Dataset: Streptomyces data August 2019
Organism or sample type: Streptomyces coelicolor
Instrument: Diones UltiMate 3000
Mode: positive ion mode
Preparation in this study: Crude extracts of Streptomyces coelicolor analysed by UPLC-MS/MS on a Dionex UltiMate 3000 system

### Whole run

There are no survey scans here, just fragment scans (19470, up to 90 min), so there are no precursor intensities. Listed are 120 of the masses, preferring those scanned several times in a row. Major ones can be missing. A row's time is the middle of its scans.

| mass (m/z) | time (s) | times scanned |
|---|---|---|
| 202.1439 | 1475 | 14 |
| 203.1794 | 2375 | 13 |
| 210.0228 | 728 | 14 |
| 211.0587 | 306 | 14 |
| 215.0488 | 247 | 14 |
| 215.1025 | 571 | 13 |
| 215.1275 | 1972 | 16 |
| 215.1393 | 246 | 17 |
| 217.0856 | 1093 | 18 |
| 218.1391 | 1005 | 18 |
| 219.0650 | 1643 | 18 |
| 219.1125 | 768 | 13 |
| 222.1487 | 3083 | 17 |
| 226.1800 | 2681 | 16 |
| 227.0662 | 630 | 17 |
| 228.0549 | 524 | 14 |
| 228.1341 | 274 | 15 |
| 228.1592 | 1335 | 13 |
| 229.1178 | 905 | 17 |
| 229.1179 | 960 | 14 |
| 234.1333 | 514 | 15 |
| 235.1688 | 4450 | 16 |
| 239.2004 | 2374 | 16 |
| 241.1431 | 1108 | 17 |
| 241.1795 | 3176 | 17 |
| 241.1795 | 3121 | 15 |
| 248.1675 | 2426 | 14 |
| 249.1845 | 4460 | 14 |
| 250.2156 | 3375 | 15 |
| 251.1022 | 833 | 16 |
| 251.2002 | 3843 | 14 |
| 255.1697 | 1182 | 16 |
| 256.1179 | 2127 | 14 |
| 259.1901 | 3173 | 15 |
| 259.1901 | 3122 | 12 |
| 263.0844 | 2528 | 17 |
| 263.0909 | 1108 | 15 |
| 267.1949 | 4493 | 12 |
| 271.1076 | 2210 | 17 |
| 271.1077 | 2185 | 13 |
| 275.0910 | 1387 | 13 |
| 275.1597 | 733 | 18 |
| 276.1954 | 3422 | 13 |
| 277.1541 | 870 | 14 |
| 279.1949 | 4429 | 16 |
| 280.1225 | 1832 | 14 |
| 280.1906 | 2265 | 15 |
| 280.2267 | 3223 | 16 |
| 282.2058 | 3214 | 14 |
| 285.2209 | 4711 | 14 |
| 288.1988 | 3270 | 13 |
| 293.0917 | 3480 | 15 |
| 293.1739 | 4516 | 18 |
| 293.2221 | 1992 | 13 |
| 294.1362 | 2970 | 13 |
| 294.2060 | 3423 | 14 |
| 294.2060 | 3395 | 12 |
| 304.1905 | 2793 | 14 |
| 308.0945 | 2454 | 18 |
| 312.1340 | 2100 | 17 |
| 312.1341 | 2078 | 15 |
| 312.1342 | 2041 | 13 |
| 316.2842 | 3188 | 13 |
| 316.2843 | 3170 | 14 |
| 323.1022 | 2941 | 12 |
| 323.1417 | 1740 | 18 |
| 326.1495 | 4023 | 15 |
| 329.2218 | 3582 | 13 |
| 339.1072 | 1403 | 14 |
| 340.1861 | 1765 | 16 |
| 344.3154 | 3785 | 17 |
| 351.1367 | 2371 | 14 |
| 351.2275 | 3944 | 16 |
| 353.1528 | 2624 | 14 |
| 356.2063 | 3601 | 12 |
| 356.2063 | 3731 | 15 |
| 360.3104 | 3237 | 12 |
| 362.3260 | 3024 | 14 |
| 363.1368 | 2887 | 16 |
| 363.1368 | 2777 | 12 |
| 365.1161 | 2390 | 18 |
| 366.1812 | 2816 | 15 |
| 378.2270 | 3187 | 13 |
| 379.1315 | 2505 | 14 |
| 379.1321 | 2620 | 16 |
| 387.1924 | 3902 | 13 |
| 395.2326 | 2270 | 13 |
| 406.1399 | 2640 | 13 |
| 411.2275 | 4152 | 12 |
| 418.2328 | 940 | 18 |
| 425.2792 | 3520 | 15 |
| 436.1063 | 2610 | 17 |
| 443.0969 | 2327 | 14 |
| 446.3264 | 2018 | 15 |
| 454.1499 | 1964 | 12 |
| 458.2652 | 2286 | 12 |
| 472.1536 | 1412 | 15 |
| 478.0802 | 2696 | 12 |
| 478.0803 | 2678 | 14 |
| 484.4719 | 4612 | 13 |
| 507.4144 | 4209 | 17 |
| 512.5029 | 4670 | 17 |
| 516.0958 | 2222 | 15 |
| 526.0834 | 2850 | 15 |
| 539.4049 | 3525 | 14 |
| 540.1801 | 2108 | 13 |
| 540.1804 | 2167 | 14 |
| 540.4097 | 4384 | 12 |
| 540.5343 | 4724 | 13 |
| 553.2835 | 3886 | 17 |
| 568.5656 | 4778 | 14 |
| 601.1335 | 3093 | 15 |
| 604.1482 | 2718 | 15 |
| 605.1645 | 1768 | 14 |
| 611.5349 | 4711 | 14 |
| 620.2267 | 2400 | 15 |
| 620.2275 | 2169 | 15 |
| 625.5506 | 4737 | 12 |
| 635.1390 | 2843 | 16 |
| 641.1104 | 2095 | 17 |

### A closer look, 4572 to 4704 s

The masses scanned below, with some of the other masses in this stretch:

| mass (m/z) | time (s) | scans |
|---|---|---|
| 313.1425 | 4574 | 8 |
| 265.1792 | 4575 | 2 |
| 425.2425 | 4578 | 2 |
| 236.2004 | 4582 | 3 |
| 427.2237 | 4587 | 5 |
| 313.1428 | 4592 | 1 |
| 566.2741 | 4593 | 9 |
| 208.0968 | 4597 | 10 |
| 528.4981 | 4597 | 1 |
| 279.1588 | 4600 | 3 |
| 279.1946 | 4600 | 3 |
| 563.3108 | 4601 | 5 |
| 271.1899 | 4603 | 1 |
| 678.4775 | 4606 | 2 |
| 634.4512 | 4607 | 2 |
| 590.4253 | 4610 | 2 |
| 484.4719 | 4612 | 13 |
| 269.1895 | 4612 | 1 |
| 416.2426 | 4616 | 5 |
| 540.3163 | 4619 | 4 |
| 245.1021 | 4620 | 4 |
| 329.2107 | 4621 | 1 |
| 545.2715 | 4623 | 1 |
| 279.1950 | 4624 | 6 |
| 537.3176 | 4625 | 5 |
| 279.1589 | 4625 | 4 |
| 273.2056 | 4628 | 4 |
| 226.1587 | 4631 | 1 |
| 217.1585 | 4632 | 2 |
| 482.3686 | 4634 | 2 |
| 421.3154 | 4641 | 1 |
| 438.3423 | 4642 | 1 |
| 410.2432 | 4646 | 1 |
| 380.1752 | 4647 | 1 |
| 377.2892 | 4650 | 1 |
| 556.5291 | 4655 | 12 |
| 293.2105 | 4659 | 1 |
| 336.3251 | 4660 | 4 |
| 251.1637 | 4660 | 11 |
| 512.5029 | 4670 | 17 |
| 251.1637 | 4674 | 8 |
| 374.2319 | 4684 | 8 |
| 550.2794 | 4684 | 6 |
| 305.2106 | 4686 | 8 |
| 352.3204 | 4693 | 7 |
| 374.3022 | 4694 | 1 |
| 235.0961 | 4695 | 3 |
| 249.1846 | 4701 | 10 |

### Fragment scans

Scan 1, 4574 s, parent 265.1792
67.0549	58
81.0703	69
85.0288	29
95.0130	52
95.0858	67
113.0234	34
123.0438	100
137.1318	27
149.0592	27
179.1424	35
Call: Ion formula C16H25O3+; adduct and structure open.
Annotated peaks: 67.0549 = C5H7+ | 81.0703 = C6H9+ | 85.0288 = C4H5O2+ | 95.0130 = C5H3O2+ | 95.0858 = C7H11+ | 113.0234 = C5H5O3+ | 123.0438 = C7H7O2+ | 137.1318 = C10H17+ | 149.0592 = C9H9O2+ | 179.1424 = C12H19O+ (loss of C4H6O2)

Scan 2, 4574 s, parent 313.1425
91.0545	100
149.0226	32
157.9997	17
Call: Benzyl butyl phthalate, CCCCOC(=O)c1ccccc1C(=O)OCc1ccccc1 or a close isomer (C19H20O4, [M+H]+).
Annotated peaks: 91.0545 = C7H7+ | 149.0226 = C8H5O3+

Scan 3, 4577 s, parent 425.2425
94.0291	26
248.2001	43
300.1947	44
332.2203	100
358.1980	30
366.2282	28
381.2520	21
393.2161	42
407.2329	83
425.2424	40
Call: Ion formula C25H33N2O4+; adduct and structure open.
Annotated peaks: 94.0291 = C5H4NO+ | 248.2001 = C16H26NO+ | 300.1947 = C19H26NO2+ | 332.2203 = C20H30NO3+ (loss of C5H3NO) | 358.1980 = C21H28NO4+ (loss of C4H5N) | 366.2282 = C23H30N2O2+• | 381.2520 = C24H33N2O2+ (loss of CO2) | 393.2161 = C24H29N2O3+ (loss of CH4O) | 407.2329 = C25H31N2O3+ (loss of H2O) | 425.2424 = C25H33N2O4+ precursor

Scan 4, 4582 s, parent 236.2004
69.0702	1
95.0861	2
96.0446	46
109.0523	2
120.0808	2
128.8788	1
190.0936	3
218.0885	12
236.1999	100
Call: Ion formula C15H26NO+; adduct and structure open.
Annotated peaks: 96.0446 = C5H6NO+ | 120.0808 = C8H10N+ | 236.1999 = C15H26NO+ precursor

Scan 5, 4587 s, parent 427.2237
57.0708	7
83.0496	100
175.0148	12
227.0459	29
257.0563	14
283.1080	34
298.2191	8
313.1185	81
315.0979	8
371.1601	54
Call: Tentative composition C22H36O6P+.
Annotated peaks: 57.0708 = C4H9+ | 83.0496 = C5H7O+ | 175.0148 = C6H8O4P+ | 227.0459 = C10H12O4P+ | 257.0563 = C11H14O5P+ | 283.1080 = C14H20O4P+ | 313.1185 = C15H22O5P+ | 315.0979 = C14H20O6P+ | 371.1601 = C18H28O6P+ (loss of C4H8)

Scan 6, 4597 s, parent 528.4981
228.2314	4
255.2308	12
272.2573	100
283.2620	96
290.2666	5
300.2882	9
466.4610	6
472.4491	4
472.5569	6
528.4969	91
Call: Tentative composition C32H66NO4+.
Annotated peaks: 228.2314 = C14H30NO+ | 255.2308 = C16H31O2+ | 272.2573 = C16H34NO2+ | 283.2620 = C18H35O2+ | 290.2666 = C16H36NO3+ | 300.2882 = C18H38NO2+ | 466.4610 = C30H60NO2+ (loss of C2H6O2) | 528.4969 = C32H66NO4+ precursor

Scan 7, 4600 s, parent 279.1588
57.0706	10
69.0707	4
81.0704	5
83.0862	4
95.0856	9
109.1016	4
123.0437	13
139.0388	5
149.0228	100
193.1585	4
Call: Ion C16H23O4+, likely [M+H]+ of C16H22O4; structure open.
Annotated peaks: 57.0706 = C4H9+ | 69.0707 = C5H9+ | 81.0704 = C6H9+ | 83.0862 = C6H11+ | 95.0856 = C7H11+ | 109.1016 = C8H13+ | 123.0437 = C7H7O2+ | 139.0388 = C7H7O3+ | 149.0228 = C8H5O3+ | 193.1585 = C13H21O+ (loss of C3H2O3)

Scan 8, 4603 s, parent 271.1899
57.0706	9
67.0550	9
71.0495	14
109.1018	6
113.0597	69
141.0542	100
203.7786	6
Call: Ion C15H27O4+, likely [M+H]+ of C15H26O4; structure open.
Annotated peaks: 57.0706 = C4H9+ | 67.0550 = C5H7+ | 71.0495 = C4H7O+ | 109.1018 = C8H13+ | 113.0597 = C6H9O2+ | 141.0542 = C7H9O3+

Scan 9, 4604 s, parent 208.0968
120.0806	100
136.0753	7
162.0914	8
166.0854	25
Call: Likely N-acetylphenylalanine, CC(=O)NC(Cc1ccccc1)C(=O)O or a close isomer (C11H13NO3, [M+H]+).
Annotated peaks: 120.0806 = C8H10N+ (loss of C3H4O3) | 136.0753 = C8H10NO+ (loss of C3H4O2) | 162.0914 = C10H12NO+ (loss of CH2O2) | 166.0854 = C9H12NO2+ (loss of C2H2O)
Ranked candidates for C11H13NO3 [M+H]+: N-acetylphenylalanine, CC(=O)NC(Cc1ccccc1)C(=O)O 0.46 | other 0.54

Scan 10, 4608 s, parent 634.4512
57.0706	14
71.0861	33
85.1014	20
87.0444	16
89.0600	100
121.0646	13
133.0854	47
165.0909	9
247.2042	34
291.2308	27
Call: [M+NH4]+ of C33H60O10. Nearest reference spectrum Nonoxynol-9, CCCCCCCCCc1ccc(OCCOCCOCCOCCOCCOCCOCCOCCOCCO)cc1; the fit is partial, so an isomer is as likely.
Annotated peaks: 57.0706 = C4H9+ | 71.0861 = C5H11+ | 85.1014 = C6H13+ | 87.0444 = C4H7O2+ | 89.0600 = C4H9O2+ | 121.0646 = C8H9O+ | 133.0854 = C6H13O3+ | 165.0909 = C10H13O2+ | 247.2042 = C17H27O+ | 291.2308 = C19H31O2+

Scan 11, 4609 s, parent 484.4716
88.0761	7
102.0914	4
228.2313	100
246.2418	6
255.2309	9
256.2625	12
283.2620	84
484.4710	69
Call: Tentative composition C30H62NO3+.
Annotated peaks: 88.0761 = C4H10NO+ | 102.0914 = C5H12NO+ | 228.2313 = C14H30NO+ | 246.2418 = C14H32NO2+ | 255.2309 = C16H31O2+ | 256.2625 = C16H34NO+ | 283.2620 = C18H35O2+ | 484.4710 = C30H62NO3+ precursor

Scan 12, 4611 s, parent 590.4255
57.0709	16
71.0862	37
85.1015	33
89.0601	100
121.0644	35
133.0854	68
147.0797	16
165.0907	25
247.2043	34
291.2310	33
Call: Ion C31H60NO9+, likely [M+NH4]+ of C31H56O9; structure open.
Annotated peaks: 71.0862 = C5H11+ | 85.1015 = C6H13+ | 121.0644 = C8H9O+ | 147.0797 = C10H11O+ | 165.0907 = C10H13O2+ | 247.2043 = C17H27O+ | 291.2310 = C19H31O2+
Ranked candidates for C31H56O9 [M+NH4]+: CCCCCCCCCc1ccc(OCCOCCOCCOCCOCCOCCOCCOCCO)cc1 0.42 | CCCCCCC(C)(C)c1ccc(OCCOCCOCCOCCOCCOCCOCCOCCO)cc1 0.07 | CCC(C)CCC(CC)c1ccc(OCCOCCOCCOCCOCCOCCOCCOCCO)cc1 0.03 | other 0.48

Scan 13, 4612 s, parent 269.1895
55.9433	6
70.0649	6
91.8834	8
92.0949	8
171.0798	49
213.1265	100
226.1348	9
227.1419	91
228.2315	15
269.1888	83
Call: Ion formula C19H25O+; adduct and structure open.
Annotated peaks: 171.0798 = C12H11O+ (loss of C7H14) | 213.1265 = C15H17O+ (loss of C4H8) | 227.1419 = C16H19O+ (loss of C3H6) | 269.1888 = C19H25O+ precursor

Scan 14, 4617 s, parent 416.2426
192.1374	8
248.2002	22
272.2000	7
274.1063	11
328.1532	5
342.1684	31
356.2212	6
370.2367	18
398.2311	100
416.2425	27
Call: Ion C24H34NO5+, likely [M+H]+ of C24H33NO5; structure open.
Annotated peaks: 192.1374 = C12H18NO+ | 248.2002 = C16H26NO+ | 272.2000 = C18H26NO+ | 274.1063 = C15H16NO4+ | 328.1532 = C19H22NO4+ (loss of C5H12O) | 342.1684 = C20H24NO4+ (loss of C4H10O) | 356.2212 = C22H30NO3+ (loss of C2H4O2) | 370.2367 = C23H32NO3+ (loss of CH2O2) | 398.2311 = C24H32NO4+ (loss of H2O) | 416.2425 = C24H34NO5+ precursor

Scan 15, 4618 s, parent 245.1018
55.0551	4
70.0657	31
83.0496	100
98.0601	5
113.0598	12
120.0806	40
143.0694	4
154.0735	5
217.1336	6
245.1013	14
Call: Neutral losses: C5H8O4 to 113.0598, C6H10O5 to 83.0496. Small ions: 120.0806 C8H10N+, 113.0598 C6H9O2+, 83.0496 C5H7O+, 70.0657 C4H8N+. Possible markers: 120.0806 (phenylalanine immonium), 70.0657 (proline immonium). Formula candidates: C12H13N4O2+ 0.24.

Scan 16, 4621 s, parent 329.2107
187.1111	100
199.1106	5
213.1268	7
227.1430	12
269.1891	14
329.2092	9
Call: Ion C21H29O3+, likely [M+H]+ of C21H28O3; structure open. Likely class: Prenol lipids.
Annotated peaks: 187.1111 = C13H15O+ | 199.1106 = C14H15O+ | 213.1268 = C15H17O+ | 227.1430 = C16H19O+ | 269.1891 = C19H25O+ (loss of C2H4O2) | 329.2092 = C21H29O3+ precursor
Ranked candidates for C21H28O3 [M+H]+: methyl 7-oxodehydroabietate, COC(=O)C1(C)CCCC2(C)c3ccc(C(C)C)cc3C(=O)CC12 0.49 | COC(=O)C1(C)CCCC2(C)c3cc(O)c(C(C)C)cc3C=CC12 0.14 | C=C(C)c1cc(O)cc2c1CCC1C(C)(C(=O)OC)CCCC21C 0.06 | other 0.31

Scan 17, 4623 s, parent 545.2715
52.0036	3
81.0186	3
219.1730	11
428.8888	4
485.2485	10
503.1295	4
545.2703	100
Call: Tentative composition C28H42NaO9+.
Annotated peaks: 219.1730 = C15H23O+ | 485.2485 = C26H38NaO7+ (loss of C2H4O2) | 545.2703 = C28H42NaO9+ precursor

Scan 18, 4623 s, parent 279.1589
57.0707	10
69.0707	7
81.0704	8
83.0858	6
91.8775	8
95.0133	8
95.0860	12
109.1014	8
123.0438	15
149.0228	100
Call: C16H22O4, [M+H]+: Dibutyl phthalate or an isomer (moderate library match). CCCCOC(=O)c1ccccc1C(=O)OCCCC.
Annotated peaks: 57.0707 = C4H9+ | 69.0707 = C5H9+ | 81.0704 = C6H9+ | 95.0860 = C7H11+ | 109.1014 = C8H13+ | 149.0228 = C8H5O3+

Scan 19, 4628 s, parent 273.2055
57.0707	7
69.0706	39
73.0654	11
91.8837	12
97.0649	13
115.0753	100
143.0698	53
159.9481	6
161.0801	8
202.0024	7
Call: Ion C15H29O4+, likely [M+H]+ of C15H28O4; structure open.
Annotated peaks: 57.0707 = C4H9+ | 69.0706 = C5H9+ | 73.0654 = C4H9O+ | 97.0649 = C6H9O+ | 115.0753 = C6H11O2+ | 143.0698 = C7H11O3+ | 161.0801 = C7H13O4+

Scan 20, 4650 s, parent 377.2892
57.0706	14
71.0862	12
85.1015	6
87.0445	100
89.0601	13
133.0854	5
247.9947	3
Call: Ion C20H41O6+, likely [M+H]+ of C20H40O6; structure open.
Annotated peaks: 57.0706 = C4H9+ | 71.0862 = C5H11+ | 85.1015 = C6H13+ | 87.0445 = C4H7O2+ | 89.0601 = C4H9O2+ | 133.0854 = C6H13O3+
Ranked candidates for C20H40O6 [M+H]+: 2-[2-[2-(2-decoxyethoxy)ethoxy]ethoxy]ethyl acetate, CCCCCCCCCCOCCOCCOCCOCCOC(C)=O 0.33 | other 0.67

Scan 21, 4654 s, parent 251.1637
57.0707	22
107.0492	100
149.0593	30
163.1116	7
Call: Ion C15H23O3+, likely [M+H]+ of C15H22O3; structure open.
Annotated peaks: 57.0707 = C4H9+ | 107.0492 = C7H7O+ | 149.0593 = C9H9O2+ | 163.1116 = C11H15O+ (loss of C4H8O2)
Ranked candidates for C15H22O3 [M+H]+: ethyl 3-(3-tert-butyl-4-hydroxyphenyl)propanoate, CCOC(=O)CCc1ccc(O)c(C(C)(C)C)c1 (in silico) 0.16 | other 0.84

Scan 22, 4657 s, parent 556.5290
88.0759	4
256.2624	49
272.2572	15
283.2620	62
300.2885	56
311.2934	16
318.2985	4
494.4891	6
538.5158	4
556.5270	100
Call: Tentative composition C34H70NO4+.
Annotated peaks: 88.0759 = C4H10NO+ | 256.2624 = C16H34NO+ | 272.2572 = C16H34NO2+ | 283.2620 = C18H35O2+ | 300.2885 = C18H38NO2+ | 311.2934 = C20H39O2+ | 318.2985 = C18H40NO3+ | 494.4891 = C32H64NO2+ (loss of C2H6O2) | 538.5158 = C34H68NO3+ (loss of H2O) | 556.5270 = C34H70NO4+ precursor

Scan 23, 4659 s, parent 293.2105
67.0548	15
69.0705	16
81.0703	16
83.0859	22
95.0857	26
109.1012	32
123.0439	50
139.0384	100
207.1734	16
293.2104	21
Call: Ion formula C18H29O3+; adduct and structure open.
Annotated peaks: 67.0548 = C5H7+ | 69.0705 = C5H9+ | 81.0703 = C6H9+ | 83.0859 = C6H11+ | 95.0857 = C7H11+ | 109.1012 = C8H13+ | 123.0439 = C7H7O2+ | 139.0384 = C7H7O3+ | 207.1734 = C14H23O+ (loss of C4H6O2) | 293.2104 = C18H29O3+ precursor

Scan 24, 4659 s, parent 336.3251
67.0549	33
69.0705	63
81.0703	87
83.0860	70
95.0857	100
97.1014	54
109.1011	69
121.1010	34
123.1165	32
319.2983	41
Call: Ion C22H42NO+, likely [M+H]+ of C22H41NO; structure open.
Annotated peaks: 67.0549 = C5H7+ | 69.0705 = C5H9+ | 81.0703 = C6H9+ | 83.0860 = C6H11+ | 95.0857 = C7H11+ | 97.1014 = C7H13+ | 109.1011 = C8H13+ | 121.1010 = C9H13+ | 123.1165 = C9H15+ | 319.2983 = C22H39O+ (loss of NH3)

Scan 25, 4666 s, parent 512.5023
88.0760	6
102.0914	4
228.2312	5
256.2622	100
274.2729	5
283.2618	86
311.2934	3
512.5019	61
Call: Ion formula C32H66NO3+; adduct and structure open.
Annotated peaks: 88.0760 = C4H10NO+ | 102.0914 = C5H12NO+ | 228.2312 = C14H30NO+ | 256.2622 = C16H34NO+ | 274.2729 = C16H36NO2+ | 283.2618 = C18H35O2+ | 512.5019 = C32H66NO3+ precursor

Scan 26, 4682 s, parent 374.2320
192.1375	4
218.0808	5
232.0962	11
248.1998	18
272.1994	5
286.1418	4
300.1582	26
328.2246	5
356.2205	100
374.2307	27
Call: Ion C22H32NO4+, likely [M+H]+ of C22H31NO4; structure open.
Annotated peaks: 192.1375 = C12H18NO+ | 218.0808 = C12H12NO3+ | 232.0962 = C13H14NO3+ | 248.1998 = C16H26NO+ | 272.1994 = C18H26NO+ | 286.1418 = C17H20NO3+ (loss of C5H12O) | 300.1582 = C18H22NO3+ (loss of C4H10O) | 328.2246 = C21H30NO2+ (loss of CH2O2) | 356.2205 = C22H30NO3+ (loss of H2O) | 374.2307 = C22H32NO4+ precursor

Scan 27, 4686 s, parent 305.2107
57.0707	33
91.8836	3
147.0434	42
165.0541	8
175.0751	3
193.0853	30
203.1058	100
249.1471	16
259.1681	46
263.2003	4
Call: Ion C19H29O3+, likely [M+H]+ of C19H28O3; structure open.
Annotated peaks: 57.0707 = C4H9+ | 147.0434 = C9H7O2+ | 165.0541 = C9H9O3+ | 193.0853 = C11H13O3+ | 203.1058 = C13H15O2+ | 249.1471 = C15H21O3+ (loss of C4H8) | 259.1681 = C17H23O2+ (loss of C2H6O)
Ranked candidates for C19H28O3 [M+H]+: ethyl (E)-3-(3,5-ditert-butyl-4-hydroxyphenyl)prop-2-enoate, CCOC(=O)C=Cc1cc(C(C)(C)C)c(O)c(C(C)(C)C)c1 0.28 | other 0.72

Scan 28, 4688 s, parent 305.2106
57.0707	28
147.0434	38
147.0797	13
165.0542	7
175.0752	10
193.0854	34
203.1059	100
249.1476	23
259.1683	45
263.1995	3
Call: Ion C19H29O3+, likely [M+H]+ of C19H28O3; structure open.
Annotated peaks: 57.0707 = C4H9+ | 147.0434 = C9H7O2+ | 147.0797 = C10H11O+ | 165.0542 = C9H9O3+ | 175.0752 = C11H11O2+ | 193.0854 = C11H13O3+ | 203.1059 = C13H15O2+ | 249.1476 = C15H21O3+ (loss of C4H8) | 259.1683 = C17H23O2+ (loss of C2H6O)
Ranked candidates for C19H28O3 [M+H]+: ethyl (E)-3-(3,5-ditert-butyl-4-hydroxyphenyl)prop-2-enoate, CCOC(=O)C=Cc1cc(C(C)(C)C)c(O)c(C(C)(C)C)c1 0.28 | other 0.72

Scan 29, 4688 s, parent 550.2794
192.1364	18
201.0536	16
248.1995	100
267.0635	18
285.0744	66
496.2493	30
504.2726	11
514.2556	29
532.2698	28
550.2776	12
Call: Ion formula C32H40NO7+; adduct and structure open.
Annotated peaks: 201.0536 = C12H9O3+ | 248.1995 = C16H26NO+ | 267.0635 = C16H11O4+ | 285.0744 = C16H13O5+ | 496.2493 = C32H34NO4+ (loss of 3 H2O) | 504.2726 = C31H38NO5+ (loss of CH2O2) | 514.2556 = C32H36NO5+ (loss of 2 H2O) | 532.2698 = C32H38NO6+ (loss of H2O) | 550.2776 = C32H40NO7+ precursor

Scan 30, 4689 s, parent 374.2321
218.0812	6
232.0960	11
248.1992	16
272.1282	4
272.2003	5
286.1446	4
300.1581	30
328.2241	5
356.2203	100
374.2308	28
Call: Ion C22H32NO4+, likely [M+H]+ of C22H31NO4; structure open.
Annotated peaks: 218.0812 = C12H12NO3+ | 232.0960 = C13H14NO3+ | 248.1992 = C16H26NO+ | 272.2003 = C18H26NO+ | 300.1581 = C18H22NO3+ (loss of C4H10O) | 328.2241 = C21H30NO2+ (loss of CH2O2) | 356.2203 = C22H30NO3+ (loss of H2O) | 374.2308 = C22H32NO4+ precursor

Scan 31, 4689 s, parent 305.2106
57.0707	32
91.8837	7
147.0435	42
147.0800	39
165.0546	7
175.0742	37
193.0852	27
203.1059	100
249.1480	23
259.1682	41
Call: Ion C19H29O3+, likely [M+H]+ of C19H28O3; structure open. Likely class: Cinnamic acids and derivatives.
Annotated peaks: 57.0707 = C4H9+ | 147.0435 = C9H7O2+ | 147.0800 = C10H11O+ | 165.0546 = C9H9O3+ | 175.0742 = C11H11O2+ | 193.0852 = C11H13O3+ | 203.1059 = C13H15O2+ | 249.1480 = C15H21O3+ (loss of C4H8) | 259.1682 = C17H23O2+ (loss of C2H6O)
Ranked candidates for C19H28O3 [M+H]+: ethyl (E)-3-(3,5-ditert-butyl-4-hydroxyphenyl)prop-2-enoate, CCOC(=O)C=Cc1cc(C(C)(C)C)c(O)c(C(C)(C)C)c1 0.28 | other 0.72

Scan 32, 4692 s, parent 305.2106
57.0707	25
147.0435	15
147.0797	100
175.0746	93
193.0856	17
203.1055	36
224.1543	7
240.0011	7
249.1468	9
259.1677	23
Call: Ion C19H29O3+, likely [M+H]+ of C19H28O3; structure open.
Annotated peaks: 57.0707 = C4H9+ | 147.0435 = C9H7O2+ | 147.0797 = C10H11O+ | 175.0746 = C11H11O2+ | 193.0856 = C11H13O3+ | 203.1055 = C13H15O2+ | 249.1468 = C15H21O3+ (loss of C4H8) | 259.1677 = C17H23O2+ (loss of C2H6O)
Ranked candidates for C19H28O3 [M+H]+: ethyl (E)-3-(3,5-ditert-butyl-4-hydroxyphenyl)prop-2-enoate, CCOC(=O)C=Cc1cc(C(C)(C)C)c(O)c(C(C)(C)C)c1 0.28 | other 0.72

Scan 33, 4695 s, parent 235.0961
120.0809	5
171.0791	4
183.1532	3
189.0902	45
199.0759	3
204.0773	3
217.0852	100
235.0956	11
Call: Ion C13H15O4+, likely [M+H]+ of C13H14O4; structure open.
Annotated peaks: 189.0902 = C12H13O2+ (loss of CH2O2) | 217.0852 = C13H13O3+ (loss of H2O) | 235.0956 = C13H15O4+ precursor

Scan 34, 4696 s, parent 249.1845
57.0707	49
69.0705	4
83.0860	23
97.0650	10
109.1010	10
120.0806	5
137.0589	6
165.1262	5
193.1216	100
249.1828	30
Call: Ion C16H25O2+, likely [M+H]+ of C16H24O2; structure open.
Annotated peaks: 57.0707 = C4H9+ | 69.0705 = C5H9+ | 83.0860 = C6H11+ | 97.0650 = C6H9O+ | 109.1010 = C8H13+ | 137.0589 = C8H9O2+ | 165.1262 = C11H17O+ (loss of C5H8O) | 193.1216 = C12H17O2+ (loss of C4H8) | 249.1828 = C16H25O2+ precursor

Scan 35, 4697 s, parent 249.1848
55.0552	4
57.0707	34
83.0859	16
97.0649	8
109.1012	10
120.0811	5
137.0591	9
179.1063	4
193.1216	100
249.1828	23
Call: Ion C16H25O2+, likely [M+H]+ of C16H24O2; structure open.
Annotated peaks: 57.0707 = C4H9+ | 83.0859 = C6H11+ | 97.0649 = C6H9O+ | 109.1012 = C8H13+ | 137.0591 = C8H9O2+ | 193.1216 = C12H17O2+ (loss of C4H8) | 249.1828 = C16H25O2+ precursor

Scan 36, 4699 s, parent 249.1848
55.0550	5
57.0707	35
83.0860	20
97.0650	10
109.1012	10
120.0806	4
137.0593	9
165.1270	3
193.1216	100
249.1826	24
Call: Ion C16H25O2+, likely [M+H]+ of C16H24O2; structure open.
Annotated peaks: 55.0550 = C4H7+ | 57.0707 = C4H9+ | 83.0860 = C6H11+ | 97.0650 = C6H9O+ | 109.1012 = C8H13+ | 137.0593 = C8H9O2+ | 193.1216 = C12H17O2+ (loss of C4H8) | 249.1826 = C16H25O2+ precursor

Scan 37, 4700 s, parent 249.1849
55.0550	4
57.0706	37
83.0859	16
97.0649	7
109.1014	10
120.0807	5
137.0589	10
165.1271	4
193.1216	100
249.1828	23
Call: Ion C16H25O2+, likely [M+H]+ of C16H24O2; structure open.
Annotated peaks: 55.0550 = C4H7+ | 57.0706 = C4H9+ | 83.0859 = C6H11+ | 97.0649 = C6H9O+ | 109.1014 = C8H13+ | 137.0589 = C8H9O2+ | 193.1216 = C12H17O2+ (loss of C4H8) | 249.1828 = C16H25O2+ precursor

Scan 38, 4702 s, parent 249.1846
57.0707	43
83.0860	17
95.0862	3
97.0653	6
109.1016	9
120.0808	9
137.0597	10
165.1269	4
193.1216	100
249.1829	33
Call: Ion C16H25O2+, likely [M+H]+ of C16H24O2; structure open.
Annotated peaks: 57.0707 = C4H9+ | 83.0860 = C6H11+ | 97.0653 = C6H9O+ | 109.1016 = C8H13+ | 137.0597 = C8H9O2+ | 165.1269 = C11H17O+ (loss of C5H8O) | 193.1216 = C12H17O2+ (loss of C4H8) | 249.1829 = C16H25O2+ precursor

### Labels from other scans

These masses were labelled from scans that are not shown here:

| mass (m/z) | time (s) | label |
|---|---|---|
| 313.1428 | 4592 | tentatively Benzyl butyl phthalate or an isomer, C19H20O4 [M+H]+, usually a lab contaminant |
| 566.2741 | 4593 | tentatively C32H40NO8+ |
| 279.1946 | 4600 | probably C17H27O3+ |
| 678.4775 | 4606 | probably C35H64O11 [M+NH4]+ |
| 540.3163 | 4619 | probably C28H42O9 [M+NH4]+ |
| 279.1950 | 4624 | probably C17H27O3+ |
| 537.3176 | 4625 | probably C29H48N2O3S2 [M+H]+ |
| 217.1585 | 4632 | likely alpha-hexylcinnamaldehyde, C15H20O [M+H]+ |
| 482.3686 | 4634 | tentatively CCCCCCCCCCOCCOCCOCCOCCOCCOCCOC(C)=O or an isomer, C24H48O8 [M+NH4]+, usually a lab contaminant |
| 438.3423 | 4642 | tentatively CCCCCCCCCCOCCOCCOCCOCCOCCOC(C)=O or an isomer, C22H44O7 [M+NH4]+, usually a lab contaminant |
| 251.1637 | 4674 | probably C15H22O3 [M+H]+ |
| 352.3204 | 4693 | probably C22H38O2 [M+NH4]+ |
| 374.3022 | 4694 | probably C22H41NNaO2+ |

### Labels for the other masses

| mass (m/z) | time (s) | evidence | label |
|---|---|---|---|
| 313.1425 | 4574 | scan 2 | Benzyl butyl phthalate or an isomer, C19H20O4 [M+H]+, usually a lab contaminant |
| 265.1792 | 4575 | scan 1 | C16H25O3+ |
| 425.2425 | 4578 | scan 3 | C25H33N2O4+ |
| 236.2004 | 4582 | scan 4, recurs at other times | C15H26NO+ (perhaps background, or a peak's tail) |
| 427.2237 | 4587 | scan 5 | tentatively C22H36O6P+ |
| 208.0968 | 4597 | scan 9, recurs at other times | likely N-acetylphenylalanine or an isomer, C11H13NO3 [M+H]+ (perhaps background, or a peak's tail) |
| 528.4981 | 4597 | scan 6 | tentatively C32H66NO4+ |
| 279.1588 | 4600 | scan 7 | probably C16H22O4 [M+H]+ |
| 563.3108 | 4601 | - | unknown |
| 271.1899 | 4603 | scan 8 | probably C15H26O4 [M+H]+ |
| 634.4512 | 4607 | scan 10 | tentatively Nonoxynol-9 or an isomer, C33H60O10 [M+NH4]+, usually a lab contaminant |
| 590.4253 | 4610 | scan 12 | probably C31H56O9 [M+NH4]+ |
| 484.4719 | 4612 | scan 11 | tentatively C30H62NO3+ |
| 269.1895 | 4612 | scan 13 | C19H25O+ |
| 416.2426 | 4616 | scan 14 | probably C24H33NO5 [M+H]+ |
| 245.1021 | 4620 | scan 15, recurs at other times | unknown (perhaps background, or a peak's tail) |
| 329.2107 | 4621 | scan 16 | probably C21H28O3 [M+H]+ |
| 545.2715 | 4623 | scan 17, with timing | probably [M+Na]+ of the molecule that gives 540.3163 (C28H42O9) |
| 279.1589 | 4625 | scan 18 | tentatively Dibutyl phthalate or an isomer, C16H22O4 [M+H]+, usually a lab contaminant |
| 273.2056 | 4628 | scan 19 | probably C15H28O4 [M+H]+ |
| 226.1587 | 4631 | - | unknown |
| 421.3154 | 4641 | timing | probably [M+H]+ of the molecule that gives 438.3423 (tentatively CCCCCCCCCCOCCOCCOCCOCCOCCOC(C)=O or an isomer), usually a lab contaminant |
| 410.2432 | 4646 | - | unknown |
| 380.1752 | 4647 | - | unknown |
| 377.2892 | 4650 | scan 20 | probably C20H40O6 [M+H]+ |
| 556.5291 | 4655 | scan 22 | tentatively C34H70NO4+ |
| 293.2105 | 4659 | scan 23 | C18H29O3+ |
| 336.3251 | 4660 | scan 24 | probably C22H41NO [M+H]+ |
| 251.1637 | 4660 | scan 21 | probably C15H22O3 [M+H]+ |
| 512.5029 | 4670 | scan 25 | C32H66NO3+ |
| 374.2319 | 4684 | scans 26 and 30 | probably C22H31NO4 [M+H]+ |
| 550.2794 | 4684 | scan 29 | C32H40NO7+ |
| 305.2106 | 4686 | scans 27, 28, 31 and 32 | probably C19H28O3 [M+H]+ |
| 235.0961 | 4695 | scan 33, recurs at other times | probably C13H14O4 [M+H]+ (perhaps background, or a peak's tail) |
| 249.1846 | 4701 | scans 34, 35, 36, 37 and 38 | probably C16H24O2 [M+H]+ |

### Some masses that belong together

- At 4619 s, 2 masses probably come from one molecule, C28H42O9: 540.3163 [M+NH4]+ and 545.2715 [M+Na]+.
- At 4642 s, 2 masses probably come from one molecule, tentatively CCCCCCCCCCOCCOCCOCCOCCOCCOC(C)=O or an isomer (C22H44O7), usually a lab contaminant: 438.3423 [M+NH4]+ and 421.3154 [M+H]+.